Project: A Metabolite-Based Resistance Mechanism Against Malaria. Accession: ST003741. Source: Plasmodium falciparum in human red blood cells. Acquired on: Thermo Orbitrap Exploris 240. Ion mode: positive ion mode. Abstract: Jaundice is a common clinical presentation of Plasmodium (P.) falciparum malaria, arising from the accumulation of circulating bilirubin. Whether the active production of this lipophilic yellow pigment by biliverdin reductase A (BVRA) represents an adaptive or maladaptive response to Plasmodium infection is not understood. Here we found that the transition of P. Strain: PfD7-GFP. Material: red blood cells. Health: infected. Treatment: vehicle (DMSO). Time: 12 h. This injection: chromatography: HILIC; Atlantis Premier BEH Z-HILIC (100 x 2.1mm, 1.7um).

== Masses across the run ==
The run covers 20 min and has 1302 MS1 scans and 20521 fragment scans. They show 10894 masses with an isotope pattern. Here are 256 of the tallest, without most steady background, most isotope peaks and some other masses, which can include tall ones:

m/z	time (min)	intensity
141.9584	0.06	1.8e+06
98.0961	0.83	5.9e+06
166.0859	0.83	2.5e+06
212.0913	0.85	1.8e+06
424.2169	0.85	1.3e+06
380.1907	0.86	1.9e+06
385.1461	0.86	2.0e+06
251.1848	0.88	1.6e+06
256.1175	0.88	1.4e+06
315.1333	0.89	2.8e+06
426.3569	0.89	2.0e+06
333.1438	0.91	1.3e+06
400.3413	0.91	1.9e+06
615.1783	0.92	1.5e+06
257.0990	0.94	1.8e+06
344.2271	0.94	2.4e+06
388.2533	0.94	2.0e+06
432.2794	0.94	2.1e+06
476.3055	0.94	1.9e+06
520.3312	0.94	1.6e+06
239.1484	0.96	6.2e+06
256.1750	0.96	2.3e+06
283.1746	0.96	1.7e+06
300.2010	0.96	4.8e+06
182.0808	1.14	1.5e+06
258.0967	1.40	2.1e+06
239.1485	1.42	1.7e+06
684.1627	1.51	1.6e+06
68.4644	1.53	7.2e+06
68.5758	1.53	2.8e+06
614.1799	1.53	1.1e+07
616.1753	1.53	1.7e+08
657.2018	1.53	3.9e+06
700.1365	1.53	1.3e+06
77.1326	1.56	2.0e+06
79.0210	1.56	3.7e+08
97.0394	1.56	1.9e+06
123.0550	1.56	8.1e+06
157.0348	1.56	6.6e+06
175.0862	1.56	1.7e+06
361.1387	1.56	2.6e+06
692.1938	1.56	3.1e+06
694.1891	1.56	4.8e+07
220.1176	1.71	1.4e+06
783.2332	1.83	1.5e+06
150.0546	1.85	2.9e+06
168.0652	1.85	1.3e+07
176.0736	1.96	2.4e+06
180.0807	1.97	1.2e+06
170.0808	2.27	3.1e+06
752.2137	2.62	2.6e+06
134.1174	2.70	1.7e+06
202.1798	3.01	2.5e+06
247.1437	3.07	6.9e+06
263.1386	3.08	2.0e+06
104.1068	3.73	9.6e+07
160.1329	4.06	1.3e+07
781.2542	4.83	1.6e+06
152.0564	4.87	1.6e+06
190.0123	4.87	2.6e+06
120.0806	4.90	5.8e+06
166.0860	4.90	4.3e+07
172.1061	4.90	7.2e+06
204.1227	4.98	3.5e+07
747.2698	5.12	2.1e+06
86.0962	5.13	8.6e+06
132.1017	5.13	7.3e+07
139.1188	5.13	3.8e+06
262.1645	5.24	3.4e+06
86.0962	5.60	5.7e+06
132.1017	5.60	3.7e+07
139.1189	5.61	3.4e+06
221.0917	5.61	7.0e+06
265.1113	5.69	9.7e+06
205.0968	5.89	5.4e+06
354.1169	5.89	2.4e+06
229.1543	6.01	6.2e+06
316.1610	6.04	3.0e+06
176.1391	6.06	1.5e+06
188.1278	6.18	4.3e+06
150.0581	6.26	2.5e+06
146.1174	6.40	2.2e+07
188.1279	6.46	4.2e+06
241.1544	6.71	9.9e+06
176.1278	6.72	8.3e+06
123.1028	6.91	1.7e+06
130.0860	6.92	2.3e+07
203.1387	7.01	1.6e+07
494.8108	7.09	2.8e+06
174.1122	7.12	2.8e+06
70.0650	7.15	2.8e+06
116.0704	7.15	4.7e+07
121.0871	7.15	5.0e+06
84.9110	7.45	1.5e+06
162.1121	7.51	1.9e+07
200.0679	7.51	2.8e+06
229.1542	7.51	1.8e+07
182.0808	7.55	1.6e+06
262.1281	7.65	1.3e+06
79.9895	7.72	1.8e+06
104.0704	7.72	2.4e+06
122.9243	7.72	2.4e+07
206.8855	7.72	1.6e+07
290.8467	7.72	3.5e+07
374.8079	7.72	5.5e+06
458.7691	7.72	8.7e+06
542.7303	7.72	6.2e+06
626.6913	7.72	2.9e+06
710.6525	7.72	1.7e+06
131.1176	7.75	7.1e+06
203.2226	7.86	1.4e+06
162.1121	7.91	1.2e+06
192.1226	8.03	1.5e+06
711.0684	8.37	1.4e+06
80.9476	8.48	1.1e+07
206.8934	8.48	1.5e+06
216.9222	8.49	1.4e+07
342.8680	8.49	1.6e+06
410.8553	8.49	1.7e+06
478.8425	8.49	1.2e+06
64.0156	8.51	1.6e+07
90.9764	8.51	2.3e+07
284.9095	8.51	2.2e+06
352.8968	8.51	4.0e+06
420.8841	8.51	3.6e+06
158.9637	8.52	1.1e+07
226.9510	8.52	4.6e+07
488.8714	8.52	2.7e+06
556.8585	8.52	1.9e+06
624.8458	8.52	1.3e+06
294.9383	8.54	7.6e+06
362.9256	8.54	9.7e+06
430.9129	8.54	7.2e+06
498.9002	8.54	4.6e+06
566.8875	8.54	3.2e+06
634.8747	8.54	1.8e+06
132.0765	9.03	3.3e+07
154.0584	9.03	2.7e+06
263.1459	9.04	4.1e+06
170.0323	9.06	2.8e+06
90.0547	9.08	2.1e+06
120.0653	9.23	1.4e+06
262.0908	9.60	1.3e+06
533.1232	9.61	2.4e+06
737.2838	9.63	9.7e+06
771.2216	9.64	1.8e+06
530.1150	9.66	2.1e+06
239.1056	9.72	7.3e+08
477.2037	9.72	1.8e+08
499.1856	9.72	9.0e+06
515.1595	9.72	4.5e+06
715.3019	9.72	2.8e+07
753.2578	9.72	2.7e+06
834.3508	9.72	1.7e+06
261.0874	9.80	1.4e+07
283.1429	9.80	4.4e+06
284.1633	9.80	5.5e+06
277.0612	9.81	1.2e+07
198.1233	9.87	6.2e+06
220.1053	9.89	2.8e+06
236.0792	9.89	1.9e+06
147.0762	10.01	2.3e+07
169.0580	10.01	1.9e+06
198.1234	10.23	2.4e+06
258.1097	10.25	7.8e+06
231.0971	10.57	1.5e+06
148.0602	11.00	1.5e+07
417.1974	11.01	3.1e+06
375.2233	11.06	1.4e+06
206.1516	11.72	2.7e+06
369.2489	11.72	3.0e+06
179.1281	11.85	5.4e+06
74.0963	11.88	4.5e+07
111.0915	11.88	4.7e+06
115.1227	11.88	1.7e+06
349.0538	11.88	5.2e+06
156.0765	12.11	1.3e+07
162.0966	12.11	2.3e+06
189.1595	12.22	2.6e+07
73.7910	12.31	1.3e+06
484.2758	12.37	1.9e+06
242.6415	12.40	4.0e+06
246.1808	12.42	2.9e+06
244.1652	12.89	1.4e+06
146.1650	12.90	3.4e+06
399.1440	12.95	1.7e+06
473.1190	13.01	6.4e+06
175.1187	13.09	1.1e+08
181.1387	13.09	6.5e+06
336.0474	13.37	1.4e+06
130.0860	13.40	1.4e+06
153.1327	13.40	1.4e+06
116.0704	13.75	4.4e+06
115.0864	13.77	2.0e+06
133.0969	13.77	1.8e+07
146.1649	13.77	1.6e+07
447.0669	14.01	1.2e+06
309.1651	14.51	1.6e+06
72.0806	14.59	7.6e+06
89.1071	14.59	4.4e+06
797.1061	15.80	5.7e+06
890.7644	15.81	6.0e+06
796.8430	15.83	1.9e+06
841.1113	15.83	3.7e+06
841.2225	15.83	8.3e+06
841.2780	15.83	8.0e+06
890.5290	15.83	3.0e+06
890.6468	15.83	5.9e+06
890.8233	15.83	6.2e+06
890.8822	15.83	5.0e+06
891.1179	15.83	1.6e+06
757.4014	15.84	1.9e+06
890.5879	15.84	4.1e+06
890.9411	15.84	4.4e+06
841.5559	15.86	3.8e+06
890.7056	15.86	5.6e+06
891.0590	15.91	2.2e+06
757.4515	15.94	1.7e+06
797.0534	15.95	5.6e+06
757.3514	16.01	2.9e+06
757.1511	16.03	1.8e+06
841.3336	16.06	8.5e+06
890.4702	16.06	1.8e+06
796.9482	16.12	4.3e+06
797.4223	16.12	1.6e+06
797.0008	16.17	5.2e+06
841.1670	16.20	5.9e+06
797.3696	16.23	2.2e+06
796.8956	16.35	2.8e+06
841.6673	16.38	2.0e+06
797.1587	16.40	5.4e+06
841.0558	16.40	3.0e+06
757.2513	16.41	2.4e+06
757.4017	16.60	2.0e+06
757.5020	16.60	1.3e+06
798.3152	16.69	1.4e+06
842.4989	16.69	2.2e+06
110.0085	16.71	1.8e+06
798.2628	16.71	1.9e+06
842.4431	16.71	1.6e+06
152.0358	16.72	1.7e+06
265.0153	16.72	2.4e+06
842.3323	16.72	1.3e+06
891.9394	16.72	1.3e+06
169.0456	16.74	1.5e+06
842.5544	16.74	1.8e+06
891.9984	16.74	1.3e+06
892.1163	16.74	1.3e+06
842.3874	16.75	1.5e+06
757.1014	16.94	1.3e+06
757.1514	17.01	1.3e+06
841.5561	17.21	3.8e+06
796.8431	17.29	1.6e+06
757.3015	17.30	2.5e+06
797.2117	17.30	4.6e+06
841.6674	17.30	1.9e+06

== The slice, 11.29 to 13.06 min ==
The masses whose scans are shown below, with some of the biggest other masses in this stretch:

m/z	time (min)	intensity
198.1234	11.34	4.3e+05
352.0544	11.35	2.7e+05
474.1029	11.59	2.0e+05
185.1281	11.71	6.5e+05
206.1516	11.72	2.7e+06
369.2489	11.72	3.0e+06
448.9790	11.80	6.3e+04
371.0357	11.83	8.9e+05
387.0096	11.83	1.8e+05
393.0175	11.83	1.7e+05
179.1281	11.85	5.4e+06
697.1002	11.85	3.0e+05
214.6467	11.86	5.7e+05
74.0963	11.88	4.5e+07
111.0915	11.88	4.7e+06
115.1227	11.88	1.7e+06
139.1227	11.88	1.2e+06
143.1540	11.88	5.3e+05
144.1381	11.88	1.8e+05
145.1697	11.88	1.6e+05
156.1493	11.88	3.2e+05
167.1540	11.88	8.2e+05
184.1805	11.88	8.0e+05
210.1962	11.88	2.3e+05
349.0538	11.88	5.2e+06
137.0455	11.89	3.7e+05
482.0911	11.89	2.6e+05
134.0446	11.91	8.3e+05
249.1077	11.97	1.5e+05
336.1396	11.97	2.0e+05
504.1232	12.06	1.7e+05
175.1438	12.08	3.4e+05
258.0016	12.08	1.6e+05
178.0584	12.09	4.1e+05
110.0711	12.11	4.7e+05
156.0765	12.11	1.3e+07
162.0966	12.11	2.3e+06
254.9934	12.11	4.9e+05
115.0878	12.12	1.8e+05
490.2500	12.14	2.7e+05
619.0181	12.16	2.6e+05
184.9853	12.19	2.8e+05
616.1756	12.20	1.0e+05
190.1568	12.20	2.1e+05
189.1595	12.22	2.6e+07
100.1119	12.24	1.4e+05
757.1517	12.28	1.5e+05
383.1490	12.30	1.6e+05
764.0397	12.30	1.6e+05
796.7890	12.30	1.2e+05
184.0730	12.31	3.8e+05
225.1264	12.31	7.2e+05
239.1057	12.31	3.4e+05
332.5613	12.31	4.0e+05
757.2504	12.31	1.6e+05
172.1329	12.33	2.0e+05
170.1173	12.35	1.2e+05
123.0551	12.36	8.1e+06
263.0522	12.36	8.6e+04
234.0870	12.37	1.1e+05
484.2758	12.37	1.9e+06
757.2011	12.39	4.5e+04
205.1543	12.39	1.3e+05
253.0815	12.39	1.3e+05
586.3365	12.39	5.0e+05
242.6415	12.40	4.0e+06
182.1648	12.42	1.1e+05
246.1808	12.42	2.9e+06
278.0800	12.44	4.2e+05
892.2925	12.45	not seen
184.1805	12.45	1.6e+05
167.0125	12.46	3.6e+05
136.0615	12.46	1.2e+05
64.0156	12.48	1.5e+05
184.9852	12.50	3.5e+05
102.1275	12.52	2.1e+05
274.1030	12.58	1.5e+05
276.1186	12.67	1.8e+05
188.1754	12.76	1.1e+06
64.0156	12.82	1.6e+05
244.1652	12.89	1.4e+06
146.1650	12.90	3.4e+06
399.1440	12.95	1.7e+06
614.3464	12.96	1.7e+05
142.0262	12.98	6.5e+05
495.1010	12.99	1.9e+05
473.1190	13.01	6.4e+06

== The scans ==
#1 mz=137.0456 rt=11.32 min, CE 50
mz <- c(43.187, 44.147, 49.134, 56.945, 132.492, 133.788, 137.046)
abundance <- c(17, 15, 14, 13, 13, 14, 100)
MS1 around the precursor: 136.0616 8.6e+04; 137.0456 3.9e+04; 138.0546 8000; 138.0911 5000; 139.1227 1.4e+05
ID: Ion formula C5H5N4O+; adduct and structure open. A better scan would help confirm this.

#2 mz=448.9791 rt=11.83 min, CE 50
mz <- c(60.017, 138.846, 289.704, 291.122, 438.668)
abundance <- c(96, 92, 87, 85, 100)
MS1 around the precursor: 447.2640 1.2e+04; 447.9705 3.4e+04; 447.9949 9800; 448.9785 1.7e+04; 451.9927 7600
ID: Reads as inorganic or metal-containing ion.

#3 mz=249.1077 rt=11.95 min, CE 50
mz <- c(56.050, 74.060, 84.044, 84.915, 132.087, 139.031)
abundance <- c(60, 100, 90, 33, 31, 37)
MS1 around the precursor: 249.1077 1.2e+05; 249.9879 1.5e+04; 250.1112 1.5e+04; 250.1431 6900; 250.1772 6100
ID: C9H17N2O6+; most likely C9H16N2O6 as [M+H]+. No structure assigned. Class: Carboxylic acids and derivatives.
Ranked candidates for C9H16N2O6 [M+H]+:
0.39 Thr-Glu, CC(O)C(N)C(=O)NC(CCC(=O)O)C(=O)O
0.61 something else
Peaks:
56.050 C3H6N+ loss of C6H11NO6
74.060 C3H8NO+ loss of C6H9NO5
84.044 C4H6NO+ loss of C5H11NO5

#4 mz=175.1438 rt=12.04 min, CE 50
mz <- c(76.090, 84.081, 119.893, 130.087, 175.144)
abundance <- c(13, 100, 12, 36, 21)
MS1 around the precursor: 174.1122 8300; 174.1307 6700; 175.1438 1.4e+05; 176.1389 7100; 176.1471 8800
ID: C8H19N2O2+; most likely C8H18N2O2 as [M+H]+. No structure assigned.
Ranked candidates for C8H18N2O2 [M+H]+:
0.42 N6,N6-Dimethyllysine, CN(C)CCCCC(N)C(=O)O
0.58 something else
Peaks:
84.081 C5H10N+ loss of C3H9NO2
130.087 C6H12NO2+ loss of C2H7N
175.144 precursor

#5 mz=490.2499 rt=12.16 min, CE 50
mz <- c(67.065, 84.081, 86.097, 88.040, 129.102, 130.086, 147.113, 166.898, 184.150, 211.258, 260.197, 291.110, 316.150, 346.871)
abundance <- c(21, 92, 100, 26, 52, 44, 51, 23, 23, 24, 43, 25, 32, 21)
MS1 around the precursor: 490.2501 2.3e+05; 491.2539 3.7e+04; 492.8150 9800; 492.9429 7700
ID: C20H36N5O9+; most likely C20H35N5O9 as [M+H]+. No structure assigned.
Ranked candidates for C20H35N5O9 [M+H]+:
0.06 CC(C)CC(NC(=O)C(CC(=O)O)NC(=O)C(N)CC(=O)O)C(=O)NC(CCCCN)C(=O)O (in silico)
0.04 CCC(C)C(NC(=O)C(CC(=O)O)NC(=O)C(N)CC(=O)O)C(=O)NC(CCCCN)C(=O)O (in silico)
0.90 something else
Peaks:
84.081 C5H10N+
86.097 C5H12N+
88.040 C3H6NO2+
129.102 C6H13N2O+
130.086 C6H12NO2+
147.113 C6H15N2O2+
260.197 C12H26N3O3+
316.150 C13H22N3O6+ loss of C7H14N2O3

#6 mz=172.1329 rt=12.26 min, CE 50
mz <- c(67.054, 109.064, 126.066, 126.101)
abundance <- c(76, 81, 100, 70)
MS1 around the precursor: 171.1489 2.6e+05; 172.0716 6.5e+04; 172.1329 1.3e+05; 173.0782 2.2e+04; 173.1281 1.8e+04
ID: Ion formula C9H18NO2+; adduct and structure open. Much of the strong signal is not assigned to this ion.

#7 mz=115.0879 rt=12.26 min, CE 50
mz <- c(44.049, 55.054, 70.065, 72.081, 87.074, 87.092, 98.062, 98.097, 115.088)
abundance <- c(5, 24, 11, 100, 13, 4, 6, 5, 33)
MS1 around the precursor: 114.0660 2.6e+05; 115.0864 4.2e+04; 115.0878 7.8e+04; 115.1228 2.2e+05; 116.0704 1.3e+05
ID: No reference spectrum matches. Formula: undetermined. By mass alone: 72.081 C4H10N+, 70.065 C4H8N+, 55.054 C4H7+, 44.049 C2H6N+. The spectrum may be mixed.

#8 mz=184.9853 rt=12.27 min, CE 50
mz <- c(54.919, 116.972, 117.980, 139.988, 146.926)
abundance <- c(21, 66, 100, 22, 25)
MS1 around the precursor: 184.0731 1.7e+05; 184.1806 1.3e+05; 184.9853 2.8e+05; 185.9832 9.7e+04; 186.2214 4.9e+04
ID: Reads as inorganic or metal-containing ion.

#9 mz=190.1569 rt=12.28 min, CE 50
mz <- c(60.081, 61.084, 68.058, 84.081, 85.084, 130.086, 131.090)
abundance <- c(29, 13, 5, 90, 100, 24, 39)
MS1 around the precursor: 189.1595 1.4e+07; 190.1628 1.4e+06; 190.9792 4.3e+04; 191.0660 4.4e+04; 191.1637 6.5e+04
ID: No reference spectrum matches. Formula: undetermined. By mass alone: 84.081 C5H10N+, 60.081 C3H10N+. Commonly read as 84.081 (lysine or pipecolate immonium), though other structures fit. The spectrum may be mixed.

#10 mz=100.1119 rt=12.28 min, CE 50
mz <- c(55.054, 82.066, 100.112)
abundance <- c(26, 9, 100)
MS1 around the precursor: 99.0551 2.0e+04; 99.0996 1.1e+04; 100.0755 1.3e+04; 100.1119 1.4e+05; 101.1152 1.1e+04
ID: Ion formula C6H14N+; adduct and structure open. A better scan would help confirm this.
Peaks:
55.054 C4H7+ loss of C2H7N
100.112 precursor

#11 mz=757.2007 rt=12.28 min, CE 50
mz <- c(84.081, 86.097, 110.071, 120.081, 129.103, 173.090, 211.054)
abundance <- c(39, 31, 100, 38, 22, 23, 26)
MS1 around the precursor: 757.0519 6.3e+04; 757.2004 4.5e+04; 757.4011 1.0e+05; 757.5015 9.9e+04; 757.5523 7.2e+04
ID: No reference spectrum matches. Formula: undetermined. By mass alone: 110.071 C5H8N3+, 86.097 C5H12N+, 84.081 C5H10N+. Commonly read as 110.071 (histidine immonium), 86.097 (leucine or isoleucine immonium), 84.081 (lysine or pipecolate immonium), though other structures fit. The spectrum may be mixed.

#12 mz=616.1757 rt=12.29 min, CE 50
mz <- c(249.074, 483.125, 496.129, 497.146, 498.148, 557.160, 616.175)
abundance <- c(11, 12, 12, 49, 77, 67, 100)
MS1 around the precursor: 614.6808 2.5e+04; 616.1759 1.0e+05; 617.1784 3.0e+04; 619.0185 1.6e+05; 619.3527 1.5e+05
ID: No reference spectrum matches. Tentative formulas, best first: C35H29F3NO4S+ 0.20.

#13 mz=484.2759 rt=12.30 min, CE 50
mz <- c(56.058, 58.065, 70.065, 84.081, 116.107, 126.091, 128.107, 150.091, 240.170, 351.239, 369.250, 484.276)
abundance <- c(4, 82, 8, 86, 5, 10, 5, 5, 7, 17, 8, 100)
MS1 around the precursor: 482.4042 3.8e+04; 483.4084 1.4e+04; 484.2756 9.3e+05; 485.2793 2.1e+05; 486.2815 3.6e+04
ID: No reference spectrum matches. Formula: undetermined. By mass alone: 150.091 C9H12NO+, 128.107 C7H14NO+, 126.091 C7H12NO+, 116.107 C6H14NO+, 84.081 C5H10N+, 70.065 C4H8N+, 58.065 C3H8N+. Commonly read as 84.081 (lysine or pipecolate immonium), though other structures fit.

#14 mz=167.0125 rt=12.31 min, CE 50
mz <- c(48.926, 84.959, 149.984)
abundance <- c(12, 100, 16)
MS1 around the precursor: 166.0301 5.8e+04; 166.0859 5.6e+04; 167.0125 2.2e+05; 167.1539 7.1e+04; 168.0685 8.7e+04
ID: Probably not a sample metabolite as such: calcium adduct ion, CaC5H7N2O2+. A better scan would help confirm this.

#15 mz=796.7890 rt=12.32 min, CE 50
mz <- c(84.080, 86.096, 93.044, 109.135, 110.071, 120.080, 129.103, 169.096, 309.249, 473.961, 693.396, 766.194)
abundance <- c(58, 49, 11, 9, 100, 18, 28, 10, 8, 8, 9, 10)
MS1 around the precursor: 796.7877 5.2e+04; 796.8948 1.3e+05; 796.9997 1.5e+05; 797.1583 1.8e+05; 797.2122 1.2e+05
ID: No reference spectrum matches. Formula: undetermined. By mass alone: 129.103 C6H13N2O+, 120.080 C8H10N+, 110.071 C5H8N3+, 93.044 C5H5N2+, 86.096 C5H12N+, 84.080 C5H10N+. Commonly read as 120.080 (phenylalanine immonium), 110.071 (histidine immonium), 86.096 (leucine or isoleucine immonium), though other structures fit. The spectrum may be mixed.

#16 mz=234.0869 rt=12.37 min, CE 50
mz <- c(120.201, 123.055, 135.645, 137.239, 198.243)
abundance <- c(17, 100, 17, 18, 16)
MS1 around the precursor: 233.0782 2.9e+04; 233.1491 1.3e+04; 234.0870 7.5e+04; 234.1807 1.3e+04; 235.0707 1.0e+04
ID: Best ion formula, uncertain: C11H12N3O3+. A better scan would help confirm this.
Peaks:
123.055 C6H7N2O+ loss of C5H5NO2

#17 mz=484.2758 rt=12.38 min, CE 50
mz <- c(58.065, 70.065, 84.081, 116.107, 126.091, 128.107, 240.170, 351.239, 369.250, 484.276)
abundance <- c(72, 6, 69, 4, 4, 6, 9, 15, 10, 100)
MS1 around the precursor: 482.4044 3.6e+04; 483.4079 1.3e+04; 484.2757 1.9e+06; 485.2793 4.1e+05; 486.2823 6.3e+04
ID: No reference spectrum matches. Formula: undetermined. By mass alone: 128.107 C7H14NO+, 126.091 C7H12NO+, 116.107 C6H14NO+, 84.081 C5H10N+, 70.065 C4H8N+, 58.065 C3H8N+. Commonly read as 84.081 (lysine or pipecolate immonium), though other structures fit.

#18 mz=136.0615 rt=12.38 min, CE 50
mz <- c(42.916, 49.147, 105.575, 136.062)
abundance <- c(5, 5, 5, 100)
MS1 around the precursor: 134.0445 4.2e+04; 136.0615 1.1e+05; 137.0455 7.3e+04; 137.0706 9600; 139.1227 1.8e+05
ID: Ion formula C5H6N5+; adduct and structure open. A better scan would help confirm this.

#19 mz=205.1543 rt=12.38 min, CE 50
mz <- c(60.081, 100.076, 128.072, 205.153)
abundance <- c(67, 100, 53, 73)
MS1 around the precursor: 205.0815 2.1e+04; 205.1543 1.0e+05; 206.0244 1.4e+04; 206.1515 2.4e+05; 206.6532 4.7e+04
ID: Ion formula C9H21N2O3+; adduct and structure open. Class: Carboxylic acids and derivatives.
Ranked candidates:
0.17 [(5S)-5-amino-5-carboxy-2-hydroxypentyl]-trimethylazanium, C[N+](C)(C)CC(O)CCC(N)C(=O)O as [M+H]+
0.05 3-Hydroxy-N6,N6,N6-trimethyl-lysine, C[N+](C)(C)CCCC(O)C(N)C(=O)O as [M]+
0.78 something else
Peaks:
60.081 C3H10N+ loss of C6H11NO3
100.076 C5H10NO+ loss of C4H11NO2
205.153 precursor

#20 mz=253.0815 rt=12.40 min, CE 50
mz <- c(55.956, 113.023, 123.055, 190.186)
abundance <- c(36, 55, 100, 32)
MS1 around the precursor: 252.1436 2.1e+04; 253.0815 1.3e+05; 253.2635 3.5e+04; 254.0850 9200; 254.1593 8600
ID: Best ion formula, uncertain: C11H13N2O5+.
Ranked candidates for C11H12N2O5 [M+H]+:
0.13 C=C1NC=C(COC(=O)C=CC(=O)OC)C(=O)N1
0.03 C=C1NC(=O)C=C(COC(=O)C=CC(=O)OC)N1
0.84 something else
Peaks:
113.023 C5H5O3+ loss of C6H8N2O2
123.055 C6H7N2O+ loss of C5H6O4

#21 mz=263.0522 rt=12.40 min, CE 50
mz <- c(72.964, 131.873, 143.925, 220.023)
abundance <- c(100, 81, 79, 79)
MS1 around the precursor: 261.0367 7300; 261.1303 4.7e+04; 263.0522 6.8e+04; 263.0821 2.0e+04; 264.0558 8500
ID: Reads as inorganic or metal-containing ion.

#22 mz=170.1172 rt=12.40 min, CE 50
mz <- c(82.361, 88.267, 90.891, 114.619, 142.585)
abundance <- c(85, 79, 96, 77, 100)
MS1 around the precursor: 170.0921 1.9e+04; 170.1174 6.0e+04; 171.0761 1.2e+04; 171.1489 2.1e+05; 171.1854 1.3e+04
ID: Ion formula C9H16NO2+; adduct and structure open. A better scan would help confirm this. Much of the strong signal is not assigned to this ion.

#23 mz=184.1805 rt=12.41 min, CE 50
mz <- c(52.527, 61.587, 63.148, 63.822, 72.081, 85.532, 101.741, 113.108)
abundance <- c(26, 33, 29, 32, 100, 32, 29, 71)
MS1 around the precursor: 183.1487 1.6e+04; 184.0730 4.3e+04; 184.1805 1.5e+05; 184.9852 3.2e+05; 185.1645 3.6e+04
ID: Ion formula C10H22N3+; adduct and structure open.

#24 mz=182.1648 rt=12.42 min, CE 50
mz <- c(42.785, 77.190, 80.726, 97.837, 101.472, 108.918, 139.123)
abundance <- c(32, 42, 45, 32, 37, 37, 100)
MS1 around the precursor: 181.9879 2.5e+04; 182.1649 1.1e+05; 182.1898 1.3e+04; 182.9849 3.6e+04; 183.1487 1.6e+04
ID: Ion formula C10H20N3+; adduct and structure open. A better scan would help confirm this. Much of the strong signal is not assigned to this ion.

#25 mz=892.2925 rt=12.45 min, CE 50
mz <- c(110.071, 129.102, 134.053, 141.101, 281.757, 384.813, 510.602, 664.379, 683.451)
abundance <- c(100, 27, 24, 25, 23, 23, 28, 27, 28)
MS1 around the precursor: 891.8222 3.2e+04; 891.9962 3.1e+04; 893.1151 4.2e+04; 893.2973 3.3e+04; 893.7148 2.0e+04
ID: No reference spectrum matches. Formula: undetermined. By mass alone: 129.102 C6H13N2O+, 110.071 C5H8N3+. Commonly read as 110.071 (histidine immonium), though other structures fit.

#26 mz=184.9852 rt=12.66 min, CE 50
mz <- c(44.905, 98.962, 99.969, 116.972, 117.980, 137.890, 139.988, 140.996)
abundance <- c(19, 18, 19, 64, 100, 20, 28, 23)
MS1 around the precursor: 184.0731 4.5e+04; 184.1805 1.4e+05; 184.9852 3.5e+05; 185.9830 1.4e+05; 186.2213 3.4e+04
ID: Reads as inorganic or metal-containing ion.

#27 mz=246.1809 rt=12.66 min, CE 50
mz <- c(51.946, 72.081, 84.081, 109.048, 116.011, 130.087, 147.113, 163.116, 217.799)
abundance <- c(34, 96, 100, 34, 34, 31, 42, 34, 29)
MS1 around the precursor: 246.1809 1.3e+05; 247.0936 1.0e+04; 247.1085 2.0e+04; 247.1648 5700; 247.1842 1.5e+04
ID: C11H24N3O3+; most likely C11H23N3O3 as [M+H]+. No structure assigned. Class: Carboxylic acids and derivatives.
Ranked candidates for C11H23N3O3 [M+H]+:
0.42 Valyllysine, CC(C)C(N)C(=O)NC(CCCCN)C(=O)O
0.58 something else
Peaks:
72.081 C4H10N+ loss of C7H14N2O3
84.081 C5H10N+ loss of C6H14N2O3
147.113 C6H15N2O2+ loss of C5H9NO

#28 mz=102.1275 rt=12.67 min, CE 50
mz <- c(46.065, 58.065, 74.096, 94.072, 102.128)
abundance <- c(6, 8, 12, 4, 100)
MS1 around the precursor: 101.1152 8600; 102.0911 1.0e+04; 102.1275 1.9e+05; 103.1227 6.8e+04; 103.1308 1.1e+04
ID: Likely Triethylamine, CCN(CC)CC (C6H15N, [M+H]+).
Ranked candidates for C6H15N [M+H]+:
0.71 Triethylamine, CCN(CC)CC
0.29 something else
Peaks:
46.065 C2H8N+ loss of C4H8
58.065 C3H8N+ loss of C3H8
74.096 C4H12N+ loss of C2H4
102.128 precursor

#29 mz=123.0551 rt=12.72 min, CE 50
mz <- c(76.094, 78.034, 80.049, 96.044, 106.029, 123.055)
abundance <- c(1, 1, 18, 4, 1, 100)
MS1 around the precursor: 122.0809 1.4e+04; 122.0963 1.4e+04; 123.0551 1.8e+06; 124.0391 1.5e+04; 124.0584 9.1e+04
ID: Likely Nicotinamide, NC(=O)c1cccnc1 (C6H6N2O, [M+H]+). Class: Pyridines and derivatives.
Ranked candidates for C6H6N2O [M+H]+:
0.71 Nicotinamide, NC(=O)c1cccnc1
0.29 something else
Peaks:
78.034 C5H4N+ loss of CH3NO
80.049 C5H6N+ loss of HNCO
96.044 C5H6NO+ loss of HCN
106.029 C6H4NO+ loss of NH3
123.055 precursor

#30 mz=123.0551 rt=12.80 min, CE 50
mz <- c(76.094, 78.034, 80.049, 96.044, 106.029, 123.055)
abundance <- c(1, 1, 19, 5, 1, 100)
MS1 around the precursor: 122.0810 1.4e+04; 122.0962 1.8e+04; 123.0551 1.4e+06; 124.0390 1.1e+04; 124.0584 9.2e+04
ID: Likely Nicotinamide, NC(=O)c1cccnc1 (C6H6N2O, [M+H]+).
Ranked candidates for C6H6N2O [M+H]+:
0.71 Nicotinamide, NC(=O)c1cccnc1
0.29 something else
Peaks:
78.034 C5H4N+ loss of CH3NO
80.049 C5H6N+ loss of HNCO
96.044 C5H6NO+ loss of HCN
106.029 C6H4NO+ loss of NH3
123.055 precursor

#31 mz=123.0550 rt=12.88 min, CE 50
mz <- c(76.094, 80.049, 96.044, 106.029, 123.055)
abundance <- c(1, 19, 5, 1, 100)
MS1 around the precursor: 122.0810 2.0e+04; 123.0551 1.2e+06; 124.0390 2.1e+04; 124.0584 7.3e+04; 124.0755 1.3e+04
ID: Likely Nicotinamide, NC(=O)c1cccnc1 (C6H6N2O, [M+H]+).
Ranked candidates for C6H6N2O [M+H]+:
0.71 Nicotinamide, NC(=O)c1cccnc1
0.29 something else
Peaks:
80.049 C5H6N+ loss of HNCO
96.044 C5H6NO+ loss of HCN
106.029 C6H4NO+ loss of NH3
123.055 precursor

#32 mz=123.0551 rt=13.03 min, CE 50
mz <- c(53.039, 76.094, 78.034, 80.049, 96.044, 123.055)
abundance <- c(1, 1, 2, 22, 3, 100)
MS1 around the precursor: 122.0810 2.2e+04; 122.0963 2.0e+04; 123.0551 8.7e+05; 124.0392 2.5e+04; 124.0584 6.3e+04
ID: Neutral formula C6H6N2O ([M+H]+); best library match Nicotinamide, SMILES NC(=O)c1cccnc1.
Peaks:
53.039 C4H5+ loss of C2H2N2O
78.034 C5H4N+ loss of CH3NO
80.049 C5H6N+ loss of HNCO
96.044 C5H6NO+ loss of HCN
123.055 precursor

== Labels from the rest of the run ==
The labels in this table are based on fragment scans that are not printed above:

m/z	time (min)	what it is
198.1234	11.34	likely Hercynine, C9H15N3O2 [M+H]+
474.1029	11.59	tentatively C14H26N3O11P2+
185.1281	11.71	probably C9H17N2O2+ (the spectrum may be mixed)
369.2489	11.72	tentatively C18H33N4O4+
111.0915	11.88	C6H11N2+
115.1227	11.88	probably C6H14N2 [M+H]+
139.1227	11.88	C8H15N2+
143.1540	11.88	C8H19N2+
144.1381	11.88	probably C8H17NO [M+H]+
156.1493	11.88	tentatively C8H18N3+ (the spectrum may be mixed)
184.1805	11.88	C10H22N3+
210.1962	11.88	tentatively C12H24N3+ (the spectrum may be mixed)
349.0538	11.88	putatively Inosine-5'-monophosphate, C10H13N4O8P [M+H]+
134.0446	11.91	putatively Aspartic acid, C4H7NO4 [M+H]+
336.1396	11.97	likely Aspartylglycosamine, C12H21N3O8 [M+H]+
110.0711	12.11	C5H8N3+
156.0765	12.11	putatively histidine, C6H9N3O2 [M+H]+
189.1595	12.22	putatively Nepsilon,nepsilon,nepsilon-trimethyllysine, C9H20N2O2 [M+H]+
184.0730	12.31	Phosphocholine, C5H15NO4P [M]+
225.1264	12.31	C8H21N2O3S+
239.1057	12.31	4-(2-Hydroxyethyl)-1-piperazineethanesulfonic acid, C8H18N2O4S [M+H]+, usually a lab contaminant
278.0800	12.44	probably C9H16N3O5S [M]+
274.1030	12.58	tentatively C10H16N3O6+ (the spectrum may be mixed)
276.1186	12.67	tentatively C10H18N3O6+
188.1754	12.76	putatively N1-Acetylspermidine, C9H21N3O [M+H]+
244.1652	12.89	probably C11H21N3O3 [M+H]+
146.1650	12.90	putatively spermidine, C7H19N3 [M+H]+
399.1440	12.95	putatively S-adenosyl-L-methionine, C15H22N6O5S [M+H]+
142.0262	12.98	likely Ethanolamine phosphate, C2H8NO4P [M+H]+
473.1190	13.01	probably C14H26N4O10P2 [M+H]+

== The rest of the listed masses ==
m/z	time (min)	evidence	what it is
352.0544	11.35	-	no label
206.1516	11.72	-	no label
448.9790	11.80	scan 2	probably an inorganic or metal-containing ion
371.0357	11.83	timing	probably [M+Na]+ of the molecule that gives 349.0538 (putatively Inosine-5'-monophosphate)
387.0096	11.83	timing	probably [M+K]+ of the molecule that gives 349.0538 (putatively Inosine-5'-monophosphate)
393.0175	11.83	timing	probably [M+2Na-H]+ of the molecule that gives 349.0538 (putatively Inosine-5'-monophosphate)
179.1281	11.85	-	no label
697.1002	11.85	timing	probably [2M+H]+ of the molecule that gives 349.0538 (putatively Inosine-5'-monophosphate)
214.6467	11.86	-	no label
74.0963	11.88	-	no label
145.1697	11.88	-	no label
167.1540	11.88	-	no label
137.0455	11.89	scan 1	probably C5H5N4O+
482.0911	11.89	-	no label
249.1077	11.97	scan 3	probably C9H16N2O6 [M+H]+
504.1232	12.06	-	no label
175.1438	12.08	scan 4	probably C8H18N2O2 [M+H]+
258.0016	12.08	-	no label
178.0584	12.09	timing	probably [M+Na]+ of the molecule that gives 156.0765 (putatively histidine)
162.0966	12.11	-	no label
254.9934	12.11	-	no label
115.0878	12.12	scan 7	no label
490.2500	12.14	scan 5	probably C20H35N5O9 [M+H]+
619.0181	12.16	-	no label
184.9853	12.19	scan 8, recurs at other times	probably an inorganic or metal-containing ion (perhaps background, or a peak's tail)
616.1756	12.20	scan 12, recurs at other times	no label (perhaps background, or a peak's tail)
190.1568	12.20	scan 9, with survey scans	probably an isotope peak of 189.1595
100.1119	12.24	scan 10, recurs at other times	probably C6H14N+ (perhaps background, or a peak's tail)
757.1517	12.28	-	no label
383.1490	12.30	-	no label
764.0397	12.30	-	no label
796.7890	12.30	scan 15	no label
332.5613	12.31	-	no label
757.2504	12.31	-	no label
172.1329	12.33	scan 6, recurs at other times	probably C9H18NO2+ (the spectrum may be mixed) (perhaps background, or a peak's tail)
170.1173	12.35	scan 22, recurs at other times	probably C9H16NO2+ (the spectrum may be mixed) (perhaps background, or a peak's tail)
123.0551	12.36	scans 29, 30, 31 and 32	likely Nicotinamide, C6H6N2O [M+H]+
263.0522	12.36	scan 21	probably an inorganic or metal-containing ion
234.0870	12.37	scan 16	tentatively C11H12N3O3+
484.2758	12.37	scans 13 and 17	no label
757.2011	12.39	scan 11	no label
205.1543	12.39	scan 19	C9H21N2O3+
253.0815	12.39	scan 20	tentatively C11H13N2O5+
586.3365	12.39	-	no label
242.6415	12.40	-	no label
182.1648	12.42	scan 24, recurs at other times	probably C10H20N3+ (the spectrum may be mixed) (perhaps background, or a peak's tail)
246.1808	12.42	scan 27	probably C11H23N3O3 [M+H]+
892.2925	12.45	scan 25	no label
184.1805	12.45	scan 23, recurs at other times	probably C10H22N3+ (perhaps background, or a peak's tail)
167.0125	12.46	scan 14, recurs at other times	probably a calcium adduct ion (perhaps background, or a peak's tail)
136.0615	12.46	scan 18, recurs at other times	probably C5H6N5+ (perhaps background, or a peak's tail)
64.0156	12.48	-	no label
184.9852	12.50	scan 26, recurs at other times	probably an inorganic or metal-containing ion (perhaps background, or a peak's tail)
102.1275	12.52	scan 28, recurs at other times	likely Triethylamine, C6H15N [M+H]+, usually a lab contaminant (perhaps background, or a peak's tail)
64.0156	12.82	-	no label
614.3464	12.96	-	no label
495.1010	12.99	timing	probably [M+Na]+ of the molecule that gives 473.1190 (C14H26N4O10P2)

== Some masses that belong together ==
- At 11.88 min, 5 masses probably come from one molecule, putatively Inosine-5'-monophosphate (C10H13N4O8P): 349.0538 [M+H]+, 371.0357 [M+Na]+, 387.0096 [M+K]+, 393.0175 [M+2Na-H]+ and 697.1002 [2M+H]+.
- At 12.11 min, 2 masses probably come from one molecule, putatively histidine (C6H9N3O2): 156.0765 [M+H]+ and 178.0584 [M+Na]+.
- At 13.01 min, 2 masses probably come from one molecule, C14H26N4O10P2: 473.1190 [M+H]+ and 495.1010 [M+Na]+.